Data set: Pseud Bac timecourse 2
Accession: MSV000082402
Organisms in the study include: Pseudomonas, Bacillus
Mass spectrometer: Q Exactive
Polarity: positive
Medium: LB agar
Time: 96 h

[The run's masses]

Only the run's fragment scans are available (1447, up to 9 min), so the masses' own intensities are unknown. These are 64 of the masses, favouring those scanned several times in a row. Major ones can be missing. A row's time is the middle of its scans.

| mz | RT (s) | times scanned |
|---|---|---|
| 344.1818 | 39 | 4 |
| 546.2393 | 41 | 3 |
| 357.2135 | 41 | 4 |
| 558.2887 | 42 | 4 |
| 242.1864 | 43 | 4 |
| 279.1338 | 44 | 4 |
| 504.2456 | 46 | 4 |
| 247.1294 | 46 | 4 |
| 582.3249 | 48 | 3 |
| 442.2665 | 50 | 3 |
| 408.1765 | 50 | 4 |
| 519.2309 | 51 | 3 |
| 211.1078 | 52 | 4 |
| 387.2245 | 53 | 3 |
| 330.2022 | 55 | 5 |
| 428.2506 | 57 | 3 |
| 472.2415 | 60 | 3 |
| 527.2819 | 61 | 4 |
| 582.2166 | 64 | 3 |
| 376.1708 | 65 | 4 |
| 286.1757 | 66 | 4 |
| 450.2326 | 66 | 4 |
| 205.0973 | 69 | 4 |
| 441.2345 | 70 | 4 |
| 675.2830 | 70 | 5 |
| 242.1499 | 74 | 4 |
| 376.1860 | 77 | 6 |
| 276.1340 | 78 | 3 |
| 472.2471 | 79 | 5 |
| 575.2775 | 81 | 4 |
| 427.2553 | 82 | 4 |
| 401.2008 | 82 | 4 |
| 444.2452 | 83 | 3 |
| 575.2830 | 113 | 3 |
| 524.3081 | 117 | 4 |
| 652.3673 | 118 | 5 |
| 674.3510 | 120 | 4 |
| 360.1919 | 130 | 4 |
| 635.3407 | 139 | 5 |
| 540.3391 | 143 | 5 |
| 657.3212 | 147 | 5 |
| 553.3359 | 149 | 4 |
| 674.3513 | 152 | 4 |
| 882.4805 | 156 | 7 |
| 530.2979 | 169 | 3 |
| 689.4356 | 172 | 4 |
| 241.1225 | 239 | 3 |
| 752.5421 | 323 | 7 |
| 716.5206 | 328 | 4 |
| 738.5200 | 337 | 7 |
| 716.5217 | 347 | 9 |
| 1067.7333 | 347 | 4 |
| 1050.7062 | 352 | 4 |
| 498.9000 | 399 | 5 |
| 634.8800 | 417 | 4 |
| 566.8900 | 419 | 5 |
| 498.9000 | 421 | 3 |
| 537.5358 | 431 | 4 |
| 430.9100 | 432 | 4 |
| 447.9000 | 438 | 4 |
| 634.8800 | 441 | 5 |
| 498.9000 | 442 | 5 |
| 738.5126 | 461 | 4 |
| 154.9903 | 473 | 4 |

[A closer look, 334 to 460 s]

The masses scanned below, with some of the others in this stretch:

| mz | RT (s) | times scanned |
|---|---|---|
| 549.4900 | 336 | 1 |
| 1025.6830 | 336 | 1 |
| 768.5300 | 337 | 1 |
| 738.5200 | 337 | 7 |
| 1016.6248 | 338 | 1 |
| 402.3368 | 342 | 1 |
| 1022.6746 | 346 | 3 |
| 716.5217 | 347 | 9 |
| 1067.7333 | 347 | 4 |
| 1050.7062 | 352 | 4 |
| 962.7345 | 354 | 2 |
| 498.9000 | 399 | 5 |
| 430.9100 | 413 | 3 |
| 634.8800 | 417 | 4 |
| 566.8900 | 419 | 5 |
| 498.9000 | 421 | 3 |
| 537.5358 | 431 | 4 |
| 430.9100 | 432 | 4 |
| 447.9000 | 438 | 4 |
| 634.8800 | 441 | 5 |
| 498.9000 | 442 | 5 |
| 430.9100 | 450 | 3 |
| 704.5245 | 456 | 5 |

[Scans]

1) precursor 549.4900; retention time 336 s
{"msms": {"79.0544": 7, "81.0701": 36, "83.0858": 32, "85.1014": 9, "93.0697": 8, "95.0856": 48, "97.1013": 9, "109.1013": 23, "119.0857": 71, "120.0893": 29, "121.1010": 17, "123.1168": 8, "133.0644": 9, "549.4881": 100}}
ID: Ion formula probably C35H65O4+.
Assigned peaks:
79.0544 = C6H7+
81.0701 = C6H9+
83.0858 = C6H11+
85.1014 = C6H13+
93.0697 = C7H9+
95.0856 = C7H11+
97.1013 = C7H13+
109.1013 = C8H13+
119.0857 = C9H11+
121.1010 = C9H13+
123.1168 = C9H15+
133.0644 = C9H9O+
549.4881 = C35H65O4+ precursor

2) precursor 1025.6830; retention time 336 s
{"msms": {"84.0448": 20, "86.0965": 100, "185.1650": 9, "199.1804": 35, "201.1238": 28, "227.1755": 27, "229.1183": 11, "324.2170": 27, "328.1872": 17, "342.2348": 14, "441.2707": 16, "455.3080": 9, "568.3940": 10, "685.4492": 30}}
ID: Likely formula C51H89N7O13 ([M+NH4]+, ion C51H93N8O13+). (p = 0.80).
Possible structures for C51H89N7O13 [M+NH4]+ (probability):
Surfactin A, CC(C)CCCCCCCC1CC(=O)NC(CCC(=O)O)C(=O)NC(CC(C)C)C(=O)NC(CC(C)C)C(=O)NC(C(C)C)C(=O)NC(CC(=O)O)C(=O)NC(CC(C)C)C(=O)NC(CC(C)C)C(=O)O1 (0.24)
CCC(C)CCCCCCC1CC(=O)NC(CCC(=O)O)C(=O)NC(CC(C)C)C(=O)NC(CC(C)C)C(=O)NC(C(C)C)C(=O)NC(CC(=O)O)C(=O)NC(CC(C)C)C(=O)NC(C(C)CC)C(=O)O1 (0.12)
CCC(C)C1NC(=O)C(CC(C)C)NC(=O)C(CC(=O)O)NC(=O)C(C(C)C)NC(=O)C(CC(C)C)NC(=O)C(CC(C)C)NC(=O)C(CCC(=O)O)NC(=O)CC(CCCCCCCC(C)C)OC1=O (0.09)
CCC(C)CCCCCCC1CC(=O)NC(CCC(=O)O)C(=O)NC(CC(C)C)C(=O)NC(CC(C)C)C(=O)NC(C(C)C)C(=O)NC(CC(=O)O)C(=O)NC(CC(C)C)C(=O)NC(CC(C)C)C(=O)O1 (0.03)
something else (0.52)
Assigned peaks:
84.0448 = C4H6NO+
86.0965 = C5H12N+
185.1650 = C10H21N2O+
199.1804 = C11H23N2O+
201.1238 = C9H17N2O3+
227.1755 = C12H23N2O2+
229.1183 = C10H17N2O4+
324.2170 = C18H30NO4+
342.2348 = C12H32N5O6+

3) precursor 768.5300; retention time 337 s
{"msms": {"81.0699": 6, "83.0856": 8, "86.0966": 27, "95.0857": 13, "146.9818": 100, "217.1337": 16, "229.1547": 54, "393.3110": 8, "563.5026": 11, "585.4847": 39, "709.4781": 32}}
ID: Low-mass fragments fit 95.0857 C7H11+, 86.0966 C5H12N+, 83.0856 C6H11+, 81.0699 C6H9+.

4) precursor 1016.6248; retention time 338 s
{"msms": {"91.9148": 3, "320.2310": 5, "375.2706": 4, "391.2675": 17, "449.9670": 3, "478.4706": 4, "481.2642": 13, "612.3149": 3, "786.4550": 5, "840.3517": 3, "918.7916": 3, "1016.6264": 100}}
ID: Likely formula C50H87N7O13 ([M+Na]+, ion C50H87N7NaO13+). (p = 0.79).
Possible structures for C50H87N7O13 [M+Na]+ (probability):
CC(C)CCCCCCCC1CC(=O)NC(CCC(=O)O)C(=O)NC(CC(C)C)C(=O)NC(CC(C)C)C(=O)NC(C(C)C)C(=O)NC(CC(=O)O)C(=O)NC(CC(C)C)C(=O)NC(C(C)C)C(=O)O1 (0.11)
CCCCCCCCCC1CC(=O)NC(CCC(=O)O)C(=O)NC(CC(C)C)C(=O)NC(CC(C)C)C(=O)NC(C(C)C)C(=O)NC(CC(=O)O)C(=O)NC(CC(C)C)C(=O)NC(CC(C)C)C(=O)O1 (0.09)
CCC(C)CCCCCCC1CC(=O)NC(CCC(=O)O)C(=O)NC(CC(C)C)C(=O)NC(CC(C)C)C(=O)NC(C(C)C)C(=O)NC(CC(=O)O)C(=O)NC(CC(C)C)C(=O)NC(C(C)C)C(=O)O1 (0.04)
something else (0.76)
Assigned peaks:
320.2310 = C16H31N3NaO2+
478.4706 = C28H61N3NaO+
1016.6264 = C50H87N7NaO13+ precursor

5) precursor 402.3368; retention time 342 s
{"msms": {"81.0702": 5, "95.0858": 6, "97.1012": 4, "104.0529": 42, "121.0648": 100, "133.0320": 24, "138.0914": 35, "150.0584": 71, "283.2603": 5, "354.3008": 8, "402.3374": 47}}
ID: Ion formula probably C26H44NO2+.

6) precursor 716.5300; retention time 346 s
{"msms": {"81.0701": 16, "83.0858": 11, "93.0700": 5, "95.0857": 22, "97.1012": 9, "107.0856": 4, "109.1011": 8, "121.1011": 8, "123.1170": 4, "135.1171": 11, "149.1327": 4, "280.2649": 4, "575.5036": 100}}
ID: Ion formula probably C38H71N5NaO6+. This ion alone may not settle the call. (p = 0.59).
Assigned peaks:
81.0701 = C6H9+
83.0858 = C6H11+
93.0700 = C7H9+
95.0857 = C7H11+
97.1012 = C7H13+
107.0856 = C8H11+
109.1011 = C8H13+
121.1011 = C9H13+
123.1170 = C9H15+
135.1171 = C10H15+
149.1327 = C11H17+
280.2649 = C18H34NO+

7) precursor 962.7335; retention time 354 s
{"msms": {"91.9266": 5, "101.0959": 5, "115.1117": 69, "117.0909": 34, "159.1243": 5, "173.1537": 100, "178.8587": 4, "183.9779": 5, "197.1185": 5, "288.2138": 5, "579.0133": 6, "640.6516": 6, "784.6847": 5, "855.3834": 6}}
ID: Ion formula probably C49H104NO16+. (p = 0.50).
Possible structures for C49H100O16 [M+NH4]+ (probability):
CCCCOCC(C)OCC(C)OCC(C)OCC(C)OCC(C)OCC(C)OCC(C)OCC(C)OCC(C)OCC(C)OCC(C)OCC(C)OCC(C)OCC(C)OCC(C)O (in silico) (0.13)
something else (0.87)
Assigned peaks:
101.0959 = C6H13O+
115.1117 = C7H15O+
117.0909 = C6H13O2+
173.1537 = C10H21O2+

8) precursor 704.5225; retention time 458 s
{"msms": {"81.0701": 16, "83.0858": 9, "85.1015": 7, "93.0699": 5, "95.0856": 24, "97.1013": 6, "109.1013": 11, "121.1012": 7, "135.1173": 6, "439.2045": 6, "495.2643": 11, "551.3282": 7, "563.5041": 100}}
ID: Level 3: PE 33:1 | C38H74NO8P | [M+H]+. Sum composition; the individual chains are not resolved.
Assigned peaks:
81.0701 = C6H9+
83.0858 = C6H11+
85.1015 = C6H13+
93.0699 = C7H9+
95.0856 = C7H11+
97.1013 = C7H13+
109.1013 = C8H13+
121.1012 = C9H13+
135.1173 = C10H15+
563.5041 = C36H67O4+

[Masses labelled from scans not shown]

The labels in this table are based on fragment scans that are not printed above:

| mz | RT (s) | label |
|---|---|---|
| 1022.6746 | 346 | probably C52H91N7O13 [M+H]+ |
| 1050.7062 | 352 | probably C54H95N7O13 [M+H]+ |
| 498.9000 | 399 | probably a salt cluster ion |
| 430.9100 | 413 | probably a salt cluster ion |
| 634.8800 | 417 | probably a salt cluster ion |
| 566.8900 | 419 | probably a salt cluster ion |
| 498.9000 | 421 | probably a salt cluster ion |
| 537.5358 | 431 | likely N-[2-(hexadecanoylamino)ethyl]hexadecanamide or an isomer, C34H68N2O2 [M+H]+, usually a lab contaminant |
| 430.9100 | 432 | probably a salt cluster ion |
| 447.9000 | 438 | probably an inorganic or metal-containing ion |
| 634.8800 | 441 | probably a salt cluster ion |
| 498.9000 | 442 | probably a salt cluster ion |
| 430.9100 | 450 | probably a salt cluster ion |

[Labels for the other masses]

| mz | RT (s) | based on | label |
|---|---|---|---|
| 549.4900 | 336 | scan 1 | tentatively C35H65O4+ |
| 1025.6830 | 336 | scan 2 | probably C51H89N7O13 [M+NH4]+ |
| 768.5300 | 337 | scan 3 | not assigned |
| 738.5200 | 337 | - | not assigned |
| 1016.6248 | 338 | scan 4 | probably C50H87N7O13 [M+Na]+ |
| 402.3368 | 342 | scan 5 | tentatively C26H44NO2+ |
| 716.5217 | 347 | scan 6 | tentatively C38H71N5NaO6+ |
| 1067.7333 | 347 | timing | probably [M+NH4]+ of the molecule that gives 1050.7062 (C54H95N7O13) |
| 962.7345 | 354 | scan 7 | tentatively C49H104NO16+ |
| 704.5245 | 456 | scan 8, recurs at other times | PE 33:1, C38H74NO8P [M+H]+ (perhaps background, or a peak's tail) |

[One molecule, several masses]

- At 352 s, 2 masses probably come from one molecule, C54H95N7O13: 1050.7062 [M+H]+ and 1067.7333 [M+NH4]+.